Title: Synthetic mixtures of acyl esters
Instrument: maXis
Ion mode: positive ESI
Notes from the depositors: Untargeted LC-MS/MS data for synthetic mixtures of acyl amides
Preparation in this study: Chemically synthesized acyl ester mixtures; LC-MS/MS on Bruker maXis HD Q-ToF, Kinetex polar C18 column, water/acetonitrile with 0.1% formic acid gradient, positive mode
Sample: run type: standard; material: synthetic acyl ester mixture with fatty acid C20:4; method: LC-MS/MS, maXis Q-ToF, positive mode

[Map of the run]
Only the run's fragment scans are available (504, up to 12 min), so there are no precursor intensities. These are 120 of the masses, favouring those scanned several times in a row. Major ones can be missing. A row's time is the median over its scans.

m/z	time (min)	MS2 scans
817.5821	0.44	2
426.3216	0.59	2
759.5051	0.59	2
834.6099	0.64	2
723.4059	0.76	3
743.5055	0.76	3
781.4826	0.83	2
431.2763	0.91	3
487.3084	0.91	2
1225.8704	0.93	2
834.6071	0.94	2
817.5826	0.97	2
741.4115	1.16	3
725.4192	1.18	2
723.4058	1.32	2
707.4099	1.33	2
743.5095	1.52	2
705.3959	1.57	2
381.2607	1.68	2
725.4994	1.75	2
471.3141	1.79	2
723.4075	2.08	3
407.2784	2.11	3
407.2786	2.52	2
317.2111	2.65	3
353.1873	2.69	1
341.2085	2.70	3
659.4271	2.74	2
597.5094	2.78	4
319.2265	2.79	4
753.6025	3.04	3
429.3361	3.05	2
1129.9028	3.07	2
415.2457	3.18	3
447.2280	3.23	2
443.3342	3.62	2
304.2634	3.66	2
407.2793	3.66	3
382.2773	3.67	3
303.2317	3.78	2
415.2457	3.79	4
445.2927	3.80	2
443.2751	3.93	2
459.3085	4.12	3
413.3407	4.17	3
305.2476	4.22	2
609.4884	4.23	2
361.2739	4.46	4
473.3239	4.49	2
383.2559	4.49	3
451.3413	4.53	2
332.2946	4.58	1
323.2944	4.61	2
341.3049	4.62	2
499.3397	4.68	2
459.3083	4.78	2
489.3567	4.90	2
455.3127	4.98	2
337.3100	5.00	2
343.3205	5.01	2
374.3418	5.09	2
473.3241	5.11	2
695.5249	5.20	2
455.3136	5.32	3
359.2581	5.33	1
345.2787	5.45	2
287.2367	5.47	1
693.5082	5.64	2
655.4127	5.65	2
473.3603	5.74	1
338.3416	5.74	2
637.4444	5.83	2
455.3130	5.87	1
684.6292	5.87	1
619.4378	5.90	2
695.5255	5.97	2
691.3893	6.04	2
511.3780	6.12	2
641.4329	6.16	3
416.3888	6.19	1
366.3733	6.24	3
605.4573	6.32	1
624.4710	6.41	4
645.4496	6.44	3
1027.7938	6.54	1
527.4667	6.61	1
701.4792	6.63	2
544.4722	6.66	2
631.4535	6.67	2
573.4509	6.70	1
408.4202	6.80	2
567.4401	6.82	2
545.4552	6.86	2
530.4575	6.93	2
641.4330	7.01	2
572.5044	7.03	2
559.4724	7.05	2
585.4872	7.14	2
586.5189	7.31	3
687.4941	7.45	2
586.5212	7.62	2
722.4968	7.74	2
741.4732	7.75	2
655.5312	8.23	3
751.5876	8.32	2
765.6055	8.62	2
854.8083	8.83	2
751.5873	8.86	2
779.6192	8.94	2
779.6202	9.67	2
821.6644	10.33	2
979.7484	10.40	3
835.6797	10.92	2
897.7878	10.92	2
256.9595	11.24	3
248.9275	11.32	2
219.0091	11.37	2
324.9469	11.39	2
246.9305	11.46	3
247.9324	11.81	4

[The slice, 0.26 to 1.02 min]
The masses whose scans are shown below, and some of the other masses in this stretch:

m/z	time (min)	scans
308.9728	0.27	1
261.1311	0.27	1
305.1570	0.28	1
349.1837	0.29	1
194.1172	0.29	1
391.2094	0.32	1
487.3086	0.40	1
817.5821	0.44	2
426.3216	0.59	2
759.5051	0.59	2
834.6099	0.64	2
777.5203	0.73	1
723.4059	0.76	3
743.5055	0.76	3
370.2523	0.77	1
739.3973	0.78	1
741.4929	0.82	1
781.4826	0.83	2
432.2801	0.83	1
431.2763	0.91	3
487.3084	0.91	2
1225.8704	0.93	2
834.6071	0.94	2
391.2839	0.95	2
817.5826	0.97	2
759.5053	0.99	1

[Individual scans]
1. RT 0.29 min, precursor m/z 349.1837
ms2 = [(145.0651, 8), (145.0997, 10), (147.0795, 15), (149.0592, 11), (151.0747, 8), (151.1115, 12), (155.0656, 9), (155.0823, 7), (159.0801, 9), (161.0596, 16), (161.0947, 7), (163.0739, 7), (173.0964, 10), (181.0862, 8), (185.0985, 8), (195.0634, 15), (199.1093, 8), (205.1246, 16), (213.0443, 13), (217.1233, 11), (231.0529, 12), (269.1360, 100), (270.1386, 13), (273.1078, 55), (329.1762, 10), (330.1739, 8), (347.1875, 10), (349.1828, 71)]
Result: Precursor loses HF to 329.1762. Fragments with one fitting formula: 151.1115 C10H15O+.

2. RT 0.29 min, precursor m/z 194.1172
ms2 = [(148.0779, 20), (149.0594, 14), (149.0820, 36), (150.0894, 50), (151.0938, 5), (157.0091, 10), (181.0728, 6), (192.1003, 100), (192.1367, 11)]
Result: Best ion formula, uncertain: C11H16NO2+.

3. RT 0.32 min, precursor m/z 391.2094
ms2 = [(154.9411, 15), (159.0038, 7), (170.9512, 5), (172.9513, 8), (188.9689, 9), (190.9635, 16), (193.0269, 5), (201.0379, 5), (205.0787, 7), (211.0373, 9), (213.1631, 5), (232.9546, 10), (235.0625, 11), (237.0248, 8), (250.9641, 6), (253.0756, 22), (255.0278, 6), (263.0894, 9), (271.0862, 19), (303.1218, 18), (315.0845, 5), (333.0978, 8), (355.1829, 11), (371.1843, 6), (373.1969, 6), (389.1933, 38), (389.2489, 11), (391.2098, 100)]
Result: Best ion formula, uncertain: C20H32NaO6+.

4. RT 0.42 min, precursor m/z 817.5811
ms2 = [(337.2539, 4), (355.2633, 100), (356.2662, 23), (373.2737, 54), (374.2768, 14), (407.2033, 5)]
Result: The ion is C48H81O10+.
Peak formulas, by exact mass:
- 355.2633: C24H35O2+
- 373.2737: C24H37O3+
- 407.2033: C22H31O7+

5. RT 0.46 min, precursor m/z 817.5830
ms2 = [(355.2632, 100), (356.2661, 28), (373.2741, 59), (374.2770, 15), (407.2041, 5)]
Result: The ion is C48H81O10+. Likely class: Steroids and steroid derivatives.
Peak formulas, by exact mass:
- 355.2632: C24H35O2+
- 373.2741: C24H37O3+
- 407.2041: C22H31O7+

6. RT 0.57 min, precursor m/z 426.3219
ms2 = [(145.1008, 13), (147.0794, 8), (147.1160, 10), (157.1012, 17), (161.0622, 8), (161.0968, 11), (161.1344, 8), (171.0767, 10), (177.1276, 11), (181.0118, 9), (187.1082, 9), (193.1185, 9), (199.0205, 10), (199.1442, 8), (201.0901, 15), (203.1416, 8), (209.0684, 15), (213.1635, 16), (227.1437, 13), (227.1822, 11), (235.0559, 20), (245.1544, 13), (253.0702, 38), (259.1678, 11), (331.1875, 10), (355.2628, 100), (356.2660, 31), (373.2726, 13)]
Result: [M+NH4]+ of C24H40O5; probably cholic acid, CC(CCC(=O)O)C1CCC2C3C(O)CC4CC(O)CCC4(C)C3CC(O)C12C or a near isomer. Likely class: Steroids and steroid derivatives.
Peak formulas, by exact mass:
- 147.0794: C10H11O+
- 147.1160: C11H15+
- 177.1276: C12H17O+
- 201.0901: C13H13O2+
- 203.1416: C14H19O+
- 213.1635: C16H21+
- 355.2628: C24H35O2+
- 373.2726: C24H37O3+
Possible structures for C24H40O5 [M+NH4]+ (probability):
- cholic acid, CC(CCC(=O)O)C1CCC2C3C(O)CC4CC(O)CCC4(C)C3CC(O)C12C (0.10)
- 1,3,12-Trihydroxycholan-24-oic acid, CC(CCC(=O)O)C1CCC2C3CCC4CC(O)CC(O)C4(C)C3CC(O)C12C (0.06)
- avicholic acid, CC(CCC(=O)O)C1C(O)CC2C3C(O)CC4CC(O)CCC4(C)C3CCC21C (0.05)
- 1beta,3alpha,7alpha-Trihydroxy-5beta-cholan-24-oic Acid, CC(CCC(=O)O)C1CCC2C3C(O)CC4CC(O)CC(O)C4(C)C3CCC12C (0.05)
- CC(CCC(=O)O)C1CCC2C3C(O)CC4CCC(O)CC4(C)C3CC(O)C12C (0.04)
- other (0.70)

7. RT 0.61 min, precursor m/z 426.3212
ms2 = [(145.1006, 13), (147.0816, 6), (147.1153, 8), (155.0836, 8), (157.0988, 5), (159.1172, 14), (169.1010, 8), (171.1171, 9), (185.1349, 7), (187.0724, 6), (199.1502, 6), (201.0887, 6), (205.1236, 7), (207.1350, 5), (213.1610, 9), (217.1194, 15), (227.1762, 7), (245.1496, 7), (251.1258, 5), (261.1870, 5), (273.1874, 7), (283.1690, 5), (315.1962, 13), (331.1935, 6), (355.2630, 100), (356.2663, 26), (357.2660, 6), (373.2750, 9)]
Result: [M+NH4]+ of C24H40O5; probably cholic acid, CC(CCC(=O)O)C1CCC2C3C(O)CC4CC(O)CCC4(C)C3CC(O)C12C or a near isomer.
Peak formulas, by exact mass:
- 169.1010: C13H13+
- 171.1171: C13H15+
- 355.2630: C24H35O2+
Possible structures for C24H40O5 [M+NH4]+ (probability):
- cholic acid, CC(CCC(=O)O)C1CCC2C3C(O)CC4CC(O)CCC4(C)C3CC(O)C12C (0.26)
- 1beta,3alpha,7alpha-Trihydroxy-5beta-cholan-24-oic Acid, CC(CCC(=O)O)C1CCC2C3C(O)CC4CC(O)CC(O)C4(C)C3CCC12C (0.06)
- avicholic acid, CC(CCC(=O)O)C1C(O)CC2C3C(O)CC4CC(O)CCC4(C)C3CCC21C (0.04)
- other (0.64)

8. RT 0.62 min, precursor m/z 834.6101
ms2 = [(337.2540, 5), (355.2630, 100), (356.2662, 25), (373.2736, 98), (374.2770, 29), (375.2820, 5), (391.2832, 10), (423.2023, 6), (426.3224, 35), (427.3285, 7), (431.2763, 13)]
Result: Appears at about the same time as scan 6, and together they fit one molecule, C24H40O5, as [M+NH4]+ there and [2M+NH4]+ here. So this ion is probably C48H84NO10+.
Peak formulas, by exact mass:
- 355.2630: C24H35O2+
- 373.2736: C24H37O3+
- 391.2832: C24H39O4+
- 431.2763: C26H39O5+

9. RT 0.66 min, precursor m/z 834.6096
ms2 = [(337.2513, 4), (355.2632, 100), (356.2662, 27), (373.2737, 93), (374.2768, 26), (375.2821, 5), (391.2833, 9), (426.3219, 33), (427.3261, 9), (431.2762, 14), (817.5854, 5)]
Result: Elutes with scan 6, and the two masses fit one molecule, C24H40O5, as [M+NH4]+ there and [2M+NH4]+ here. The ion is then C48H84NO10+.
Peak formulas, by exact mass:
- 337.2513: C24H33O+
- 355.2632: C24H35O2+
- 373.2737: C24H37O3+
- 391.2833: C24H39O4+
- 431.2762: C26H39O5+

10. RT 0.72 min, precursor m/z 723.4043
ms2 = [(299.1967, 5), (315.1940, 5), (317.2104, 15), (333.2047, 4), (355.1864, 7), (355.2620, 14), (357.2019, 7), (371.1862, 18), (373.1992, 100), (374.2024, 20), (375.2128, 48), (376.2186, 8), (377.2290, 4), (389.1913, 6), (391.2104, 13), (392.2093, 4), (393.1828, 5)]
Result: The ion is C40H60NaO10+.
Peak formulas, by exact mass:
- 299.1967: C18H28NaO2+
- 315.1940: C20H27O3+
- 317.2104: C20H29O3+
- 333.2047: C20H29O4+
- 355.1864: C20H28NaO4+
- 355.2620: C24H35O2+
- 357.2019: C20H30NaO4+
- 373.1992: C22H29O5+
- 375.2128: C20H32NaO5+
- 377.2290: C20H34NaO5+
- 389.1913: C20H30NaO6+
- 391.2104: C22H31O6+

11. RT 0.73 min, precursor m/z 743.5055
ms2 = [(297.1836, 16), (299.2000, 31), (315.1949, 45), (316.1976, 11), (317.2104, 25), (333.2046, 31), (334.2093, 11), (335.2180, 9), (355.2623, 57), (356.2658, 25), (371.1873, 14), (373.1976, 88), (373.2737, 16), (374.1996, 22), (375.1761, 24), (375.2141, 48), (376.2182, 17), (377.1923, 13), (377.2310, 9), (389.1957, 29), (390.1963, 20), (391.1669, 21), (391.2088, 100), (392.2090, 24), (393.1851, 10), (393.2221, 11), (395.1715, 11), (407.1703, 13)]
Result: Ranked ion formulas (unconfirmed): C42H72NaO9+, score 0.22.

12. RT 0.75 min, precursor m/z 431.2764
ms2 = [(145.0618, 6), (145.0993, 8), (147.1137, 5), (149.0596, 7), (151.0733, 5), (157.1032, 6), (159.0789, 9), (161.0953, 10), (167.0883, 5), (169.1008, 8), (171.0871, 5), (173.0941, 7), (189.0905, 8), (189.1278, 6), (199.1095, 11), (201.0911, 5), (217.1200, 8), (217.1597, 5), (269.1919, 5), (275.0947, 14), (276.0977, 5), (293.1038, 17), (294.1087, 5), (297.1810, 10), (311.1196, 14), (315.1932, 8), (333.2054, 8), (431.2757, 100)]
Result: Best ion formula, uncertain: C24H40NaO5+.

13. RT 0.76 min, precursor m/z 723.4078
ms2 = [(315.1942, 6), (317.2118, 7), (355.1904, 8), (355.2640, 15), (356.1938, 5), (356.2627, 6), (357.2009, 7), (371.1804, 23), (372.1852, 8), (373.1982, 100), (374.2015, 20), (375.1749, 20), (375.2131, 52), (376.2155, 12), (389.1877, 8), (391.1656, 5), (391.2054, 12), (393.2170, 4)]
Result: The ion is C40H60NaO10+.
Peak formulas, by exact mass:
- 315.1942: C20H27O3+
- 355.1904: C22H27O4+
- 357.2009: C20H30NaO4+
- 371.1804: C20H28NaO5+
- 375.1749: C19H28NaO6+
- 375.2131: C20H32NaO5+
- 391.2054: C29H27O+

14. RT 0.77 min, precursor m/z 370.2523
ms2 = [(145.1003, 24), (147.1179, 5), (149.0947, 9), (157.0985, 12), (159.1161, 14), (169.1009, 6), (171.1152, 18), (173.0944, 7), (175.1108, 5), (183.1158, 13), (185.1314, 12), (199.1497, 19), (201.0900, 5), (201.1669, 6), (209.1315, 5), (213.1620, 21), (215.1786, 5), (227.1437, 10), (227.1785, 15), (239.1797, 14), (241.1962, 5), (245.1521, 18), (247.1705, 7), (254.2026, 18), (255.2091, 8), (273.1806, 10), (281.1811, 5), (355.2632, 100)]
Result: Fragments with one fitting formula: 169.1009 C13H13+.

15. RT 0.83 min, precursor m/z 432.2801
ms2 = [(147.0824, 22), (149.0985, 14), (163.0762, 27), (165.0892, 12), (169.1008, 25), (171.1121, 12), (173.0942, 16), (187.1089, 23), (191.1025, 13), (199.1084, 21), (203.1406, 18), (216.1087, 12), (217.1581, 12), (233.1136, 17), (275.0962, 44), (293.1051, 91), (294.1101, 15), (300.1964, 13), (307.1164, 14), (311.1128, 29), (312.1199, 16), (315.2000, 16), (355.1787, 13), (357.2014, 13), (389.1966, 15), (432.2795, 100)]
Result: Fragments with one fitting formula: 171.1121 C8H15N2O2+, 169.1008 C13H13+.

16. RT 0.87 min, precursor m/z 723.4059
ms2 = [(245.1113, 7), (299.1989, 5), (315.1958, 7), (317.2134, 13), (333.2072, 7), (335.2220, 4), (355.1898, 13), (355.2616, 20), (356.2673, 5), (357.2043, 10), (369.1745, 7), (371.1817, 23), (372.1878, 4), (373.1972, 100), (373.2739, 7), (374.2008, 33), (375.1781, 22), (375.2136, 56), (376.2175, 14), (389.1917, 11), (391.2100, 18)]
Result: Ranked ion formulas (unconfirmed): C37H59N2O12+, score 0.10.

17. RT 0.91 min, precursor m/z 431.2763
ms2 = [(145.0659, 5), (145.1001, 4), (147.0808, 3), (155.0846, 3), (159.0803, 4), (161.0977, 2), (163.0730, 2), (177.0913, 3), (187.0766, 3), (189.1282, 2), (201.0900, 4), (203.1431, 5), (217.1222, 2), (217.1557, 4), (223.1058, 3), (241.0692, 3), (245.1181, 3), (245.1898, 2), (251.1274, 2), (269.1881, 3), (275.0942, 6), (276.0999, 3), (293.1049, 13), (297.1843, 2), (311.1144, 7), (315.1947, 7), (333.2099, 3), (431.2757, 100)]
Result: Best ion formula, uncertain: C24H40NaO5+. This ion alone may not settle the call.

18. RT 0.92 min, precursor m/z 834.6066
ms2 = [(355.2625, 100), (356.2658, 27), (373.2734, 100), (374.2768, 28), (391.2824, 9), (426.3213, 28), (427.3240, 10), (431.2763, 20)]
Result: The ion is C48H84NO10+. Likely class: Steroids and steroid derivatives.
Peak formulas, by exact mass:
- 355.2625: C24H35O2+
- 373.2734: C24H37O3+
- 391.2824: C24H39O4+
- 426.3213: C24H44NO5+
- 431.2763: C26H39O5+

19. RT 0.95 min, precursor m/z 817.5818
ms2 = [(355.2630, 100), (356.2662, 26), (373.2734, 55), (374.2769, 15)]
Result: The ion is C48H81O10+. Likely class: Steroids and steroid derivatives.
Peak formulas, by exact mass:
- 355.2630: C24H35O2+
- 373.2734: C24H37O3+

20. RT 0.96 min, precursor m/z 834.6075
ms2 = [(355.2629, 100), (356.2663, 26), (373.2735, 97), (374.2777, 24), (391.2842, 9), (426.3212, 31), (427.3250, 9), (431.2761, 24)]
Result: The ion is C48H84NO10+. Likely class: Steroids and steroid derivatives.
Peak formulas, by exact mass:
- 355.2629: C24H35O2+
- 373.2735: C24H37O3+
- 391.2842: C24H39O4+
- 426.3212: C24H44NO5+
- 431.2761: C26H39O5+

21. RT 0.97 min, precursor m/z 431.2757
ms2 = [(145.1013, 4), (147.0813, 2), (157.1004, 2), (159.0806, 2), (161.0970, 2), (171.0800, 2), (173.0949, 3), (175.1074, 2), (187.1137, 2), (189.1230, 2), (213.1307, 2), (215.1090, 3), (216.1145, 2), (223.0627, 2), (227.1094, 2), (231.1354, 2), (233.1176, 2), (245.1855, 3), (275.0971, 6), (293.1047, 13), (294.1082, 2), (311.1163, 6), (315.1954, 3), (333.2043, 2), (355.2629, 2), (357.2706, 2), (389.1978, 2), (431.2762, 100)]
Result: No annotation.

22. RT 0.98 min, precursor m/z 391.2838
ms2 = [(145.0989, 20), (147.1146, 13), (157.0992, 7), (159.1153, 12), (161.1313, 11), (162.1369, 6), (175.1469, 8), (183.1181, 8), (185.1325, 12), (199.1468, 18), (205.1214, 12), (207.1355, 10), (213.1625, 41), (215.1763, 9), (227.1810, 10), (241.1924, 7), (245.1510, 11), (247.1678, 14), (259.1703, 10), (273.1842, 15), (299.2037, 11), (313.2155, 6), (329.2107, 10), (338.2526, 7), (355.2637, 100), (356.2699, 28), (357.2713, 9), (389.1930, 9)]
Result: The ion is C24H39O4+.

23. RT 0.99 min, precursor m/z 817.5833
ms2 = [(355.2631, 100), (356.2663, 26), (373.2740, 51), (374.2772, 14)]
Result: The ion is C48H81O10+.
Peak formulas, by exact mass:
- 355.2631: C24H35O2+
- 373.2740: C24H37O3+

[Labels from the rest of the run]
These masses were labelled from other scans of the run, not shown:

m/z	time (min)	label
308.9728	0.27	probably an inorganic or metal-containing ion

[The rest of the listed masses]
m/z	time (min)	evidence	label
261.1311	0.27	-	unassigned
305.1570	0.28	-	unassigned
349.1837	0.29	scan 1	unassigned
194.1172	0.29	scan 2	tentatively C11H16NO2+
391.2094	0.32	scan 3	tentatively C20H32NaO6+
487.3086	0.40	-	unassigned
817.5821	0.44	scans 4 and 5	C48H81O10+
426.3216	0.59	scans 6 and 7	likely cholic acid or an isomer, C24H40O5 [M+NH4]+
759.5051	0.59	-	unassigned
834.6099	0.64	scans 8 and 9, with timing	probably [2M+NH4]+ of the molecule that gives 426.3216 (likely cholic acid or an isomer)
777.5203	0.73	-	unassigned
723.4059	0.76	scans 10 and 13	C40H60NaO10+
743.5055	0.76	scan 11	unassigned
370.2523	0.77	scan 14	unassigned
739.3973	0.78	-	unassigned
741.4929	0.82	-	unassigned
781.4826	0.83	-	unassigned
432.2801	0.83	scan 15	unassigned
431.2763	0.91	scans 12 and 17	tentatively C24H40NaO5+
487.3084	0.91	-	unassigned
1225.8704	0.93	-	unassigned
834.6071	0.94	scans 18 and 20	C48H84NO10+
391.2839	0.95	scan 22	probably C24H39O4+
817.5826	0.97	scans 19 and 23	C48H81O10+
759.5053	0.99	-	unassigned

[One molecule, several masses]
- At 0.59 min, 2 masses probably come from one molecule, likely cholic acid or an isomer (C24H40O5): 426.3216 [M+NH4]+ and 834.6099 [2M+NH4]+.